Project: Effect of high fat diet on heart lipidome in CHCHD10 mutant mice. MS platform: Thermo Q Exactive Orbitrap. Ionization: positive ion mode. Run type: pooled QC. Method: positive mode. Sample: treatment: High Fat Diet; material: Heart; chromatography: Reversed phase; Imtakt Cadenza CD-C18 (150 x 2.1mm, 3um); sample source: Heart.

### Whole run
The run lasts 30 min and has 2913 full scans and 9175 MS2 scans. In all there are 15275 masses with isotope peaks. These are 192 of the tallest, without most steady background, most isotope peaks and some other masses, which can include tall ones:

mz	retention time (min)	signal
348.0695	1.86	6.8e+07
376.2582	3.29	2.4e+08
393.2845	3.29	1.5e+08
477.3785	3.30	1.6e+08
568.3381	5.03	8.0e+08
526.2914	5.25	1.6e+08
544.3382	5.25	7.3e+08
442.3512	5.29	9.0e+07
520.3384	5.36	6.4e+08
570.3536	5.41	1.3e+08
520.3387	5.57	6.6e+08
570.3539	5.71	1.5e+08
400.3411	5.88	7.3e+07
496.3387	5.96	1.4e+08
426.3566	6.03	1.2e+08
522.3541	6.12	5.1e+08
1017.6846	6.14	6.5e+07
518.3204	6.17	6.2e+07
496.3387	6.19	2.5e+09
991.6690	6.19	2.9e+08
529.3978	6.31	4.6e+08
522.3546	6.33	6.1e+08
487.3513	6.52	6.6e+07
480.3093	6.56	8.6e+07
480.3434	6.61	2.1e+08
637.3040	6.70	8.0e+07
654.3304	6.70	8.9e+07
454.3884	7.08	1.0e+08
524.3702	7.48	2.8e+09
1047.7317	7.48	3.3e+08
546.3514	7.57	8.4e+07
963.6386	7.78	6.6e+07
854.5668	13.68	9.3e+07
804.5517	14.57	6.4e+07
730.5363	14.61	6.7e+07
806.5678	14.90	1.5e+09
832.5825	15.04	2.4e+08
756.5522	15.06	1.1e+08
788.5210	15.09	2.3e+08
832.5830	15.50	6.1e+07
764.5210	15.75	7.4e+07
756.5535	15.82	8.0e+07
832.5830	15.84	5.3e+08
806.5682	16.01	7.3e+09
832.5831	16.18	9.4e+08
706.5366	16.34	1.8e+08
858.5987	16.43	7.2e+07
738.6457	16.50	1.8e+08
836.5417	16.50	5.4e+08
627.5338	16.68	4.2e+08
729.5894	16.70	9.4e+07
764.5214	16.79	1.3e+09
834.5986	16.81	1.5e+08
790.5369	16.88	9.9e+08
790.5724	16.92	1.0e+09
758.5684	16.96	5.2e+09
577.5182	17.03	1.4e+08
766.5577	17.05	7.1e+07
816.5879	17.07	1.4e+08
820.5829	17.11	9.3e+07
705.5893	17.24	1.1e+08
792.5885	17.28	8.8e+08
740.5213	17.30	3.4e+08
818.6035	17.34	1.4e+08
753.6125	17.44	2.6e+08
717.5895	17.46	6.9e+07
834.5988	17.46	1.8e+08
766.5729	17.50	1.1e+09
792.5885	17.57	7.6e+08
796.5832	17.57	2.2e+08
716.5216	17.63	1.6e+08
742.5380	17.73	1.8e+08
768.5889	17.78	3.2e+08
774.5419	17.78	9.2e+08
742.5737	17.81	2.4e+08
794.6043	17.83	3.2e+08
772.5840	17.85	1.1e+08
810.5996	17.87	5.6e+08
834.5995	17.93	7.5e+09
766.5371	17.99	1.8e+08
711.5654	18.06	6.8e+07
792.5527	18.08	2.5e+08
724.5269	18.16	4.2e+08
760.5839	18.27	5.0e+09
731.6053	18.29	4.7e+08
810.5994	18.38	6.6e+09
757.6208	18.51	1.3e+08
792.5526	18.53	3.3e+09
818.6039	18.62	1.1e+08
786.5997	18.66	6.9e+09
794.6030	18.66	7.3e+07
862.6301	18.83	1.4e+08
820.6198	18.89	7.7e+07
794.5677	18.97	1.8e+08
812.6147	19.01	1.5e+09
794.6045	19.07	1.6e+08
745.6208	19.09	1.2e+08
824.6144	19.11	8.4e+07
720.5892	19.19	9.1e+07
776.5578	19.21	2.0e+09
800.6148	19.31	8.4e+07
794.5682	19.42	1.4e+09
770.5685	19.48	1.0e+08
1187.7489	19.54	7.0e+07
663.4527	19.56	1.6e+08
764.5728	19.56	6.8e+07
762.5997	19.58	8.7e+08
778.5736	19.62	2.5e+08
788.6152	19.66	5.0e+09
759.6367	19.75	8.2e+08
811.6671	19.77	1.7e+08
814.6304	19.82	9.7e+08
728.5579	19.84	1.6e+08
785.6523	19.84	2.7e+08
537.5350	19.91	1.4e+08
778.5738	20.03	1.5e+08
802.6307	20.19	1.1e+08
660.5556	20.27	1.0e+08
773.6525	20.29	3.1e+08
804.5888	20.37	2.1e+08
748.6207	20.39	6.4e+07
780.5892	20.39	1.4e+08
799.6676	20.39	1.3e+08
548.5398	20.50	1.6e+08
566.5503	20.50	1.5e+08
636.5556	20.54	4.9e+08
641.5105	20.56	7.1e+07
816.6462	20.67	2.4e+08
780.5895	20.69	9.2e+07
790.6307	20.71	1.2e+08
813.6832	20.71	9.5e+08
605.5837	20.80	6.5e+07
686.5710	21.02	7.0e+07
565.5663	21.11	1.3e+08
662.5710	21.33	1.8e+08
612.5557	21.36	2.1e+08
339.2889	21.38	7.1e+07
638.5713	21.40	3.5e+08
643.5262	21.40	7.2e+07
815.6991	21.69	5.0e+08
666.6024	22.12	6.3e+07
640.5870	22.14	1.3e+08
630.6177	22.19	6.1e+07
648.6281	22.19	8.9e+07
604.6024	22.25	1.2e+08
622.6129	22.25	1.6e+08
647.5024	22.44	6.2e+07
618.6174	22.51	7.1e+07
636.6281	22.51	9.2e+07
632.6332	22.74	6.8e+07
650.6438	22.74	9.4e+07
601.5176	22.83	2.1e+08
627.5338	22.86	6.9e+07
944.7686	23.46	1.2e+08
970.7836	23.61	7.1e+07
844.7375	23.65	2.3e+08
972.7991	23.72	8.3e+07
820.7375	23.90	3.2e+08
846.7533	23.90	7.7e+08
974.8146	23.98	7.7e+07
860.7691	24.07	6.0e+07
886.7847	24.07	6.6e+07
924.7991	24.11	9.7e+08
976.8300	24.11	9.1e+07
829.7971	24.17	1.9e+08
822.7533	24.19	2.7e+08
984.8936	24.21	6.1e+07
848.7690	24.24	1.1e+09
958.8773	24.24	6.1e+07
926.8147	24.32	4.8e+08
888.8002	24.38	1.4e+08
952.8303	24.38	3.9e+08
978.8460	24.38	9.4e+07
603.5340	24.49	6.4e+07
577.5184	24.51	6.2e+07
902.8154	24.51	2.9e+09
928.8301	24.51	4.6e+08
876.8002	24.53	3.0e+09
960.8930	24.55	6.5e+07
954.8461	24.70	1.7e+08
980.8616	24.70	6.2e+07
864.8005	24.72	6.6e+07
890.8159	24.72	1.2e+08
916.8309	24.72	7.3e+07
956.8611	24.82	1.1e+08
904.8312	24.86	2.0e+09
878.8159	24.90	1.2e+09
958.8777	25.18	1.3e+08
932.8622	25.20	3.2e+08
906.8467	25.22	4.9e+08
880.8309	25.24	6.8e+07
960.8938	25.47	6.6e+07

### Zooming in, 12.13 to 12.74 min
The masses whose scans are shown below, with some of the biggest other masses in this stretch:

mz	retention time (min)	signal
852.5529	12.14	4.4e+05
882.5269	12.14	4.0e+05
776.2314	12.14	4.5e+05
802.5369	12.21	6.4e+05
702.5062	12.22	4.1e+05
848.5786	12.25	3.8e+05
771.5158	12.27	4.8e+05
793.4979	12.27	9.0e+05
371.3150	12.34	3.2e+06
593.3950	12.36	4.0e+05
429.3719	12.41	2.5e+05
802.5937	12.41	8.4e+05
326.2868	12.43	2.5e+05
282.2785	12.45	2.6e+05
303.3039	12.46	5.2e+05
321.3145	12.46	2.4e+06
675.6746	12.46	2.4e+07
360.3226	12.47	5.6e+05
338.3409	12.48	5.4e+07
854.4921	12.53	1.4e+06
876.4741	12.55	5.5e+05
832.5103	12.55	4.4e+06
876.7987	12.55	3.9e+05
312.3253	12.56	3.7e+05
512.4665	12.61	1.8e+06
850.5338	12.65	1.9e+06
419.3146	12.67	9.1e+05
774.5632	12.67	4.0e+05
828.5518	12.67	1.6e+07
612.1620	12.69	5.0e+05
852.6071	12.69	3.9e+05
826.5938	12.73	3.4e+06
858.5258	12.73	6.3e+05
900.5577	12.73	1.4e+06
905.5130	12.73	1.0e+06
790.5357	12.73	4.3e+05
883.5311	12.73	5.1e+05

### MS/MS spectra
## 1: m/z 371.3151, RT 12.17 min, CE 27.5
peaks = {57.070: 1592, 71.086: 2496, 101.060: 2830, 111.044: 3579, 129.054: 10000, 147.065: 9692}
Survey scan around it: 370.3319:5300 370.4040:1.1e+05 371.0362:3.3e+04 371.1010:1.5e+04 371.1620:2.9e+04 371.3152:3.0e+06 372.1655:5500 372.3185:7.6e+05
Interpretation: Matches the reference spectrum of Di(2-ethylhexyl) adipate. Formula C22H42O4, ion [M+H]+, structure CCCCC(CC)COC(=O)CCCCC(=O)OCC(CC)CCCC. Class: Fatty Acyls.
Peak formulas, by exact mass:
- 57.070 C4H9+
- 71.086 C5H11+
- 101.060 C5H9O2+
- 111.044 C6H7O2+
- 129.054 C6H9O3+
- 147.065 C6H11O4+

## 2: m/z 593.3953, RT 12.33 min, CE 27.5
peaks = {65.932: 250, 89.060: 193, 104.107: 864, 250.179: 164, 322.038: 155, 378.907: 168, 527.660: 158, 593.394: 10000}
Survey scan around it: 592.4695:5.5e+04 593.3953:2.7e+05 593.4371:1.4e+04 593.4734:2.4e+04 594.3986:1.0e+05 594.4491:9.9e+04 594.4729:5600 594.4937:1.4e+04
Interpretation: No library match. No confident formula. Low-mass fragments fit 104.107 C5H14NO+, 89.060 C4H9O2+.

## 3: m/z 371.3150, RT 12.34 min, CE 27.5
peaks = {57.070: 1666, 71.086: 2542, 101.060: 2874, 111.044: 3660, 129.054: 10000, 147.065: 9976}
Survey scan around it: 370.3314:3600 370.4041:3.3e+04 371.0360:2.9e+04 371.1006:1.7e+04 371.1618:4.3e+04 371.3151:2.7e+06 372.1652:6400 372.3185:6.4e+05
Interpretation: [M+H]+ of Di(2-ethylhexyl) adipate (C22H42O4); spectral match. CCCCC(CC)COC(=O)CCCCC(=O)OCC(CC)CCCC. Belongs to Lipids and lipid-like molecules > Fatty Acyls.
Peak formulas, by exact mass:
- 57.070 C4H9+
- 71.086 C5H11+
- 101.060 C5H9O2+
- 111.044 C6H7O2+
- 129.054 C6H9O3+
- 147.065 C6H11O4+

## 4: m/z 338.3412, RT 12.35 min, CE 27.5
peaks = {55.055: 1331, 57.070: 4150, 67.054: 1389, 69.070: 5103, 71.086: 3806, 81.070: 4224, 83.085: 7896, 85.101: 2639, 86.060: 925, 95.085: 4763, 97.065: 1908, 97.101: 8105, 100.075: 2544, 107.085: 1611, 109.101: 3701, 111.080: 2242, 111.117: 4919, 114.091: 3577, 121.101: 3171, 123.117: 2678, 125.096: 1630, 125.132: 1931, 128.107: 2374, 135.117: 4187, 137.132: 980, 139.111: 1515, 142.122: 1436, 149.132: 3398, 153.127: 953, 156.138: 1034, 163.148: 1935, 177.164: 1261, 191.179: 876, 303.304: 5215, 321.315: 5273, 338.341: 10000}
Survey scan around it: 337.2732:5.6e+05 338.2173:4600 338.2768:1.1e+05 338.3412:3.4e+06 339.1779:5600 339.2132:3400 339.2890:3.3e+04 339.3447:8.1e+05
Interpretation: Composition C22H44NO+; not identified further. Class: Fatty Acyls.
Peak formulas, by exact mass:
- 55.055 C4H7+
- 57.070 C4H9+
- 67.054 C5H7+
- 69.070 C5H9+
- 71.086 C5H11+
- 81.070 C6H9+
- 83.085 C6H11+
- 85.101 C6H13+
- 86.060 C4H8NO+
- 95.085 C7H11+
- 97.065 C6H9O+
- 97.101 C7H13+
- 100.075 C5H10NO+
- 107.085 C8H11+
- 109.101 C8H13+
- 111.080 C7H11O+
- 111.117 C8H15+
- 114.091 C6H12NO+
- 121.101 C9H13+
- 123.117 C9H15+
- 125.096 C8H13O+
- 125.132 C9H17+
- 128.107 C7H14NO+
- 135.117 C10H15+
- 137.132 C10H17+
- 139.111 C9H15O+ (C13H29N lost)
- 142.122 C8H16NO+ (C14H28 lost)
- 149.132 C11H17+
- 153.127 C10H17O+ (C12H27N lost)
- 156.138 C9H18NO+ (C13H26 lost)
- 163.148 C12H19+
- 177.164 C13H21+
- 303.304 C22H39+ (H2O + NH3 lost)
- 321.315 C22H41O+ (NH3 lost)
- 338.341 C22H44NO+ precursor

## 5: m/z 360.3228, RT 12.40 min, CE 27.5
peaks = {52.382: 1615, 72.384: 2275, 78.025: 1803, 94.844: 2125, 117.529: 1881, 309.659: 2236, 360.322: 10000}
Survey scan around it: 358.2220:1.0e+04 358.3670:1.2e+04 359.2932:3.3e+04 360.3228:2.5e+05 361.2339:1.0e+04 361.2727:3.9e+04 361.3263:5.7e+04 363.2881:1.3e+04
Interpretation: Elutes with scan 4, and together they fit one molecule, C22H43NO, as [M+H]+ there and [M+Na]+ here. The ion is then C22H43NNaO+.

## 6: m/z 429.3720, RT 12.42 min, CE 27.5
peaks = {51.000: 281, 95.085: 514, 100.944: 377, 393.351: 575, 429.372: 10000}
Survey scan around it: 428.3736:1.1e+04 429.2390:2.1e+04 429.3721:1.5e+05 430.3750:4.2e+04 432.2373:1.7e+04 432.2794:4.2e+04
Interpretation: Composition C29H49O2+; not identified further.
Peak formulas, by exact mass:
- 95.085 C7H11+
- 393.351 C29H45+ (2 H2O lost)
- 429.372 C29H49O2+ precursor

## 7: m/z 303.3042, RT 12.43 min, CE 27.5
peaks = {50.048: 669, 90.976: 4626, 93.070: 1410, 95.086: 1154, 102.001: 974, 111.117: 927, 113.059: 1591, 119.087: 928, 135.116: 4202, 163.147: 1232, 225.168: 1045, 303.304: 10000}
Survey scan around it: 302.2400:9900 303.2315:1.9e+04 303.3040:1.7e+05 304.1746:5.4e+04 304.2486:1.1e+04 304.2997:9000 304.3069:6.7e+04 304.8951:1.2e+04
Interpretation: Elutes with scan 4, which has this ion among its fragments, so it may be a piece formed before the scan. Going by this scan only: Composition C22H39+; not identified further. This scan alone may not settle the call.

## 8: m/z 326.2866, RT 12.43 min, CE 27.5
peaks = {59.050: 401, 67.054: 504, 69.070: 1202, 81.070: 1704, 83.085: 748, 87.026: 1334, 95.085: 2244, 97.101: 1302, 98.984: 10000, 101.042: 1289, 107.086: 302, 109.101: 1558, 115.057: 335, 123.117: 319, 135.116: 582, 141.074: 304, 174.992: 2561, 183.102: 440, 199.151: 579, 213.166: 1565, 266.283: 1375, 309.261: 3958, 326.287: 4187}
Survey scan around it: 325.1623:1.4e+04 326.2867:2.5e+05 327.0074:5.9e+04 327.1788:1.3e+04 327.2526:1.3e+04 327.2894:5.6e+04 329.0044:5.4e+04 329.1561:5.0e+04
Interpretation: C20H40NS+; most likely C20H39NS as [M+H]+. No structure assigned. This scan alone may not settle the call.
Ranked candidates for C20H39NS [M+H]+:
- CCCCCCCCC=CCCCCCCCC1NCCS1 (in silico), p=0.15
- none of these, p=0.85
Peak formulas, by exact mass:
- 67.054 C5H7+
- 69.070 C5H9+
- 81.070 C6H9+
- 83.085 C6H11+
- 87.026 C4H7S+
- 95.085 C7H11+
- 97.101 C7H13+
- 101.042 C5H9S+
- 109.101 C8H13+
- 135.116 C10H15+
- 199.151 C12H23S+ (C8H17N lost)
- 213.166 C13H25S+ (C7H15N lost)
- 266.283 C18H36N+ (C2H4S lost)
- 309.261 C20H37S+ (NH3 lost)
- 326.287 C20H40NS+ precursor

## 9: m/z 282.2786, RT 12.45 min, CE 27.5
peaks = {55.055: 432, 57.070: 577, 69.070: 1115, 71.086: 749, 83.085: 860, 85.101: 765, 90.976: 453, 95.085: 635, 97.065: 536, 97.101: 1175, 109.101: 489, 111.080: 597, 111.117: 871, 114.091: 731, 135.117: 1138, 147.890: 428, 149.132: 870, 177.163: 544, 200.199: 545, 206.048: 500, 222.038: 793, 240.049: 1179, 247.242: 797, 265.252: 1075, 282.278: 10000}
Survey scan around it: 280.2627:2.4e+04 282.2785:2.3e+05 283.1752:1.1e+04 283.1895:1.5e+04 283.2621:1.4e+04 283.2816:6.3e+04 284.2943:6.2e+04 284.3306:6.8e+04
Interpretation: Composition C18H36NO+; not identified further. Class: Fatty Acyls.
Peak formulas, by exact mass:
- 55.055 C4H7+
- 57.070 C4H9+
- 69.070 C5H9+
- 71.086 C5H11+
- 83.085 C6H11+ (C12H25NO lost)
- 85.101 C6H13+ (C12H23NO lost)
- 95.085 C7H11+ (C11H25NO lost)
- 97.065 C6H9O+ (C12H27N lost)
- 97.101 C7H13+ (C11H23NO lost)
- 109.101 C8H13+ (C10H23NO lost)
- 111.080 C7H11O+ (C11H25N lost)
- 111.117 C8H15+ (C10H21NO lost)
- 114.091 C6H12NO+ (C12H24 lost)
- 135.117 C10H15+
- 149.132 C11H17+
- 247.242 C18H31+ (H2O + NH3 lost)
- 265.252 C18H33O+ (NH3 lost)
- 282.278 C18H36NO+ precursor

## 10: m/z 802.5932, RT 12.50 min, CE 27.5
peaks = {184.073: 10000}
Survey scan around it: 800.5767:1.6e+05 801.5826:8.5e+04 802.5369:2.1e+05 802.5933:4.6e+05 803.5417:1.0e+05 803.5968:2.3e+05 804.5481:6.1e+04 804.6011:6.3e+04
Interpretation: Likely the lipid PC 36:2;O (C44H84NO9P, [M+H]+).

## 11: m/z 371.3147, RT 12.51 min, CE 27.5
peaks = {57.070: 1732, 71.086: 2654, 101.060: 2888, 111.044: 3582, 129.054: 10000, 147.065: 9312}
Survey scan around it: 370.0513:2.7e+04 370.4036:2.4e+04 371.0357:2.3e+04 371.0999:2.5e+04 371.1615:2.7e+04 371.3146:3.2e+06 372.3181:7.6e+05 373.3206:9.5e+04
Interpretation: C22H42O4, seen as [M+H]+. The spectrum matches Di(2-ethylhexyl) adipate, CCCCC(CC)COC(=O)CCCCC(=O)OCC(CC)CCCC (MSI level 2). Belongs to Lipids and lipid-like molecules / Fatty Acyls.
Peak formulas, by exact mass:
- 57.070 C4H9+
- 71.086 C5H11+
- 101.060 C5H9O2+
- 111.044 C6H7O2+
- 129.054 C6H9O3+
- 147.065 C6H11O4+

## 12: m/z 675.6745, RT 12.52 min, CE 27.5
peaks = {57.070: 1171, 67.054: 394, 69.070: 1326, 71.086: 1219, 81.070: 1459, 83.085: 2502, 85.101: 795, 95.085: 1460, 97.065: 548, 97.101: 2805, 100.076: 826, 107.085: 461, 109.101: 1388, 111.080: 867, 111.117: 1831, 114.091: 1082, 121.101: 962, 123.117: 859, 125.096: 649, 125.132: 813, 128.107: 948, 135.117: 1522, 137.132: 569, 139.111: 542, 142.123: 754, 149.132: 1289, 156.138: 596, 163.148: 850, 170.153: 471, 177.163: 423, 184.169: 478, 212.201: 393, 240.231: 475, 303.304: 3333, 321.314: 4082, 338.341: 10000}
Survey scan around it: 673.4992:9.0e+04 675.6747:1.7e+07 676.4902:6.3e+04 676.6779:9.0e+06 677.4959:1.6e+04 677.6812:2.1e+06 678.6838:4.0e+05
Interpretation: Appears at about the same time as scan 4, and together they fit one molecule, C22H43NO, as [M+H]+ there and [2M+H]+ here. So this ion is probably C44H87N2O2+.
Peak formulas, by exact mass:
- 57.070 C4H9+
- 69.070 C5H9+
- 71.086 C5H11+
- 81.070 C6H9+
- 83.085 C6H11+
- 85.101 C6H13+
- 95.085 C7H11+
- 97.065 C6H9O+
- 97.101 C7H13+
- 100.076 C5H10NO+
- 107.085 C8H11+
- 109.101 C8H13+
- 111.080 C7H11O+
- 111.117 C8H15+
- 114.091 C6H12NO+
- 121.101 C9H13+
- 123.117 C9H15+
- 125.096 C8H13O+
- 125.132 C9H17+
- 128.107 C7H14NO+
- 135.117 C10H15+
- 137.132 C10H17+
- 139.111 C9H15O+
- 142.123 C8H16NO+
- 149.132 C11H17+
- 156.138 C9H18NO+
- 163.148 C12H19+
- 170.153 C10H20NO+
- 177.163 C13H21+
- 184.169 C11H22NO+
- 303.304 C22H39+
- 321.314 C22H41O+
- 338.341 C22H44NO+

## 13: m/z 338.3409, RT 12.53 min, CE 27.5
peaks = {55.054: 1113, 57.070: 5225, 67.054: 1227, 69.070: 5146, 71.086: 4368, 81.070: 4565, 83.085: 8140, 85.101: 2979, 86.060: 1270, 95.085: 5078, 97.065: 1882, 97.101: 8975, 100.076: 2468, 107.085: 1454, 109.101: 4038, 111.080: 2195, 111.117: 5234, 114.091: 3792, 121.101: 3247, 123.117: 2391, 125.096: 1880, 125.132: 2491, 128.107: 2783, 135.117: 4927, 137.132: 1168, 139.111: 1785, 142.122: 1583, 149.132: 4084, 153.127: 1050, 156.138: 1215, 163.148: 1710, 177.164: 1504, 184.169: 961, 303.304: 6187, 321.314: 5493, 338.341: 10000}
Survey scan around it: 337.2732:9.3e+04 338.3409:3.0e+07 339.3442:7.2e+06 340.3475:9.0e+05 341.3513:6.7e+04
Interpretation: Composition C22H44NO+; not identified further. Class: Fatty Acyls. Possibly formed in the source.
Peak formulas, by exact mass:
- 55.054 C4H7+
- 57.070 C4H9+
- 67.054 C5H7+
- 69.070 C5H9+
- 71.086 C5H11+
- 81.070 C6H9+
- 83.085 C6H11+
- 85.101 C6H13+
- 86.060 C4H8NO+
- 95.085 C7H11+
- 97.065 C6H9O+
- 97.101 C7H13+
- 100.076 C5H10NO+
- 107.085 C8H11+
- 109.101 C8H13+
- 111.080 C7H11O+
- 111.117 C8H15+
- 114.091 C6H12NO+
- 121.101 C9H13+
- 123.117 C9H15+
- 125.096 C8H13O+
- 125.132 C9H17+
- 128.107 C7H14NO+
- 135.117 C10H15+
- 137.132 C10H17+
- 139.111 C9H15O+ (C13H29N lost)
- 142.122 C8H16NO+ (C14H28 lost)
- 149.132 C11H17+
- 153.127 C10H17O+ (C12H27N lost)
- 156.138 C9H18NO+ (C13H26 lost)
- 163.148 C12H19+
- 177.164 C13H21+
- 184.169 C11H22NO+ (C11H22 lost)
- 303.304 C22H39+ (H2O + NH3 lost)
- 321.314 C22H41O+ (NH3 lost)
- 338.341 C22H44NO+ precursor

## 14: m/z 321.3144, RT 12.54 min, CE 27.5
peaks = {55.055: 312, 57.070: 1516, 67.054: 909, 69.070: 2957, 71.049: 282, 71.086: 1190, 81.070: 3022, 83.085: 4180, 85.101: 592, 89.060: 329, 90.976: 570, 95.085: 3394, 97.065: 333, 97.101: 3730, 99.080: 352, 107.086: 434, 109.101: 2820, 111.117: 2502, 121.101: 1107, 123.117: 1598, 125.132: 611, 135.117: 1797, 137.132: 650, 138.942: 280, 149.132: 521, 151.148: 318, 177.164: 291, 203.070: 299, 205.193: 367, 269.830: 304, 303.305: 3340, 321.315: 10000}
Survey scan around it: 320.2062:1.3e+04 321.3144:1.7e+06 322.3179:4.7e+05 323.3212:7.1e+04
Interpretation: Elutes with scan 4, and together they fit one molecule, C22H43NO, as [M+H]+ there and [M+H-NH3]+ here. The ion is then C22H41O+.
Peak formulas, by exact mass:
- 55.055 C4H7+
- 57.070 C4H9+
- 67.054 C5H7+
- 69.070 C5H9+
- 71.049 C4H7O+
- 71.086 C5H11+
- 81.070 C6H9+
- 83.085 C6H11+
- 85.101 C6H13+
- 95.085 C7H11+
- 97.065 C6H9O+
- 97.101 C7H13+
- 99.080 C6H11O+
- 107.086 C8H11+
- 109.101 C8H13+
- 111.117 C8H15+
- 121.101 C9H13+
- 123.117 C9H15+ (C13H26O lost)
- 125.132 C9H17+ (C13H24O lost)
- 135.117 C10H15+ (C12H26O lost)
- 137.132 C10H17+ (C12H24O lost)
- 149.132 C11H17+ (C11H24O lost)
- 151.148 C11H19+ (C11H22O lost)
- 177.164 C13H21+ (C9H20O lost)
- 303.305 C22H39+ (H2O lost)
- 321.315 C22H41O+ precursor

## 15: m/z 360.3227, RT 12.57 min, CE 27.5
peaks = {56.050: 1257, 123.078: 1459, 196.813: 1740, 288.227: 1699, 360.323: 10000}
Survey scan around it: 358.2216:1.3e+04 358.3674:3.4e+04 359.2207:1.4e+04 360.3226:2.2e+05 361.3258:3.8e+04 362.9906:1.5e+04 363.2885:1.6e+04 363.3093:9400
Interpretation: This mass peaks at the same time as that of scan 4, and the two masses fit one molecule, C22H43NO, as [M+H]+ there and [M+Na]+ here. The ion is then C22H43NNaO+.

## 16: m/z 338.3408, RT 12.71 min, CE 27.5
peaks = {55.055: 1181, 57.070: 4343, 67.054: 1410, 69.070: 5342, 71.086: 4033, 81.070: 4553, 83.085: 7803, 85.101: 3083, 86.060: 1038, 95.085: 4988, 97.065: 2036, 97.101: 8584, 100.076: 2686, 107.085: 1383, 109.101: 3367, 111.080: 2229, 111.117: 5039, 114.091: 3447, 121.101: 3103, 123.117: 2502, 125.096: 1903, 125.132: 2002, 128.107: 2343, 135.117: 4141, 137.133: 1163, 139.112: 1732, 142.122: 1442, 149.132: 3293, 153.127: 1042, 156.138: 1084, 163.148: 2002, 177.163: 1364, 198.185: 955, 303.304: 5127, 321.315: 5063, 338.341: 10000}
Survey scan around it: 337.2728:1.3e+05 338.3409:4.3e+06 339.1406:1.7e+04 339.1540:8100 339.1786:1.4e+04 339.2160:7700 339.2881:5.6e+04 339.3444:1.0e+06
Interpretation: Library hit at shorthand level: FA 22:1 amide | C22H43NO | [M+H]+. (fatty acid amide).
Peak formulas, by exact mass:
- 55.055 C4H7+
- 57.070 C4H9+
- 67.054 C5H7+
- 69.070 C5H9+
- 71.086 C5H11+
- 81.070 C6H9+
- 83.085 C6H11+
- 85.101 C6H13+
- 86.060 C4H8NO+
- 95.085 C7H11+
- 97.065 C6H9O+
- 97.101 C7H13+
- 100.076 C5H10NO+
- 107.085 C8H11+
- 109.101 C8H13+
- 111.080 C7H11O+
- 111.117 C8H15+
- 114.091 C6H12NO+
- 121.101 C9H13+
- 123.117 C9H15+
- 125.096 C8H13O+
- 125.132 C9H17+
- 128.107 C7H14NO+
- 135.117 C10H15+
- 137.133 C10H17+
- 139.112 C9H15O+ (C13H29N lost)
- 142.122 C8H16NO+ (C14H28 lost)
- 149.132 C11H17+
- 156.138 C9H18NO+ (C13H26 lost)
- 163.148 C12H19+
- 177.163 C13H21+
- 198.185 C12H24NO+ (C10H20 lost)
- 303.304 C22H39+ (H2O + NH3 lost)
- 321.315 C22H41O+ (NH3 lost)
- 338.341 C22H44NO+ precursor

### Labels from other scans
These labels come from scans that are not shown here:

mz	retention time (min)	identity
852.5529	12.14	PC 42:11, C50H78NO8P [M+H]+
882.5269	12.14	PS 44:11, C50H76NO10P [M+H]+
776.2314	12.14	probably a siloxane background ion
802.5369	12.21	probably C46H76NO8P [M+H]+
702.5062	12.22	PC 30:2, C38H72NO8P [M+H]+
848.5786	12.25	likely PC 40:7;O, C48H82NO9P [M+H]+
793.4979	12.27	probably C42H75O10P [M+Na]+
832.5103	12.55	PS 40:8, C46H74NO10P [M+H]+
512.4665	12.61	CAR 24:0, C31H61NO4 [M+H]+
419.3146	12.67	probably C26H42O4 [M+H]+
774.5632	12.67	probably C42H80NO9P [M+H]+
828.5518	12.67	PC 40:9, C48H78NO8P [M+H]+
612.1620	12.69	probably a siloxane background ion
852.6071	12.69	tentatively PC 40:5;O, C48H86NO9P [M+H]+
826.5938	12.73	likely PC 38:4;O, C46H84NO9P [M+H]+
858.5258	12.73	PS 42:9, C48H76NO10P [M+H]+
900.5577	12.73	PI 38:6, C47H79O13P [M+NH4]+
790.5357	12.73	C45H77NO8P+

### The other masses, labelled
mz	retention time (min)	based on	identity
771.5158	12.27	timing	probably [M+H]+ of the molecule that gives 793.4979 (C42H75O10P)
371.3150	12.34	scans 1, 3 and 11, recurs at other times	putatively Di(2-ethylhexyl) adipate, C22H42O4 [M+H]+, usually a lab contaminant (perhaps background, or a peak's tail)
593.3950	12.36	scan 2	unknown
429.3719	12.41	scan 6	C29H49O2+
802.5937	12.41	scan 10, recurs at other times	likely PC 36:2;O, C44H84NO9P [M+H]+ (perhaps background, or a peak's tail)
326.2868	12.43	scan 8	probably C20H39NS [M+H]+
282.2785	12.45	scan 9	C18H36NO+
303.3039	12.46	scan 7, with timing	C22H39+, probably an in-source fragment of the molecule that gives 338.3409 (putatively FA 22:1 amide), usually a lab contaminant
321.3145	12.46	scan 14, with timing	probably [M+H-NH3]+ of the molecule that gives 338.3409 (putatively FA 22:1 amide), usually a lab contaminant
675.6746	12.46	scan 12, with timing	probably [2M+H]+ of the molecule that gives 338.3409 (putatively FA 22:1 amide), usually a lab contaminant
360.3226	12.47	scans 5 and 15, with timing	probably [M+Na]+ of the molecule that gives 338.3409 (putatively FA 22:1 amide), usually a lab contaminant
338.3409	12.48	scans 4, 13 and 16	putatively FA 22:1 amide, C22H43NO [M+H]+, usually a lab contaminant
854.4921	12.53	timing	probably [M+Na]+ of the molecule that gives 832.5103 (PS 40:8)
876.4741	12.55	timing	probably [M+2Na-H]+ of the molecule that gives 832.5103 (PS 40:8)
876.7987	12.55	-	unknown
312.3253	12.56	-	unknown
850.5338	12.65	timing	probably [M+Na]+ of the molecule that gives 828.5518 (PC 40:9)
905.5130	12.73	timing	probably [M+Na]+ of the molecule that gives 900.5577 (PI 38:6)
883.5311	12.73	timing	probably [M+H]+ of the molecule that gives 900.5577 (PI 38:6)

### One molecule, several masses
- At 12.27 min, 2 masses probably come from one molecule, C42H75O10P: 793.4979 [M+Na]+ and 771.5158 [M+H]+.
- At 12.48 min, 5 masses probably come from one molecule, putatively FA 22:1 amide (C22H43NO), usually a lab contaminant: 338.3409 [M+H]+, 360.3226 [M+Na]+, 675.6746 [2M+H]+, 321.3145 [M+H-NH3]+ and 303.3039 fragment.
- At 12.55 min, 3 masses probably come from one molecule, PS 40:8 (C46H74NO10P): 832.5103 [M+H]+, 854.4921 [M+Na]+ and 876.4741 [M+2Na-H]+.
- At 12.67 min, 2 masses probably come from one molecule, PC 40:9 (C48H78NO8P): 828.5518 [M+H]+ and 850.5338 [M+Na]+.
- At 12.73 min, 3 masses probably come from one molecule, PI 38:6 (C47H79O13P): 900.5577 [M+NH4]+, 883.5311 [M+H]+ and 905.5130 [M+Na]+.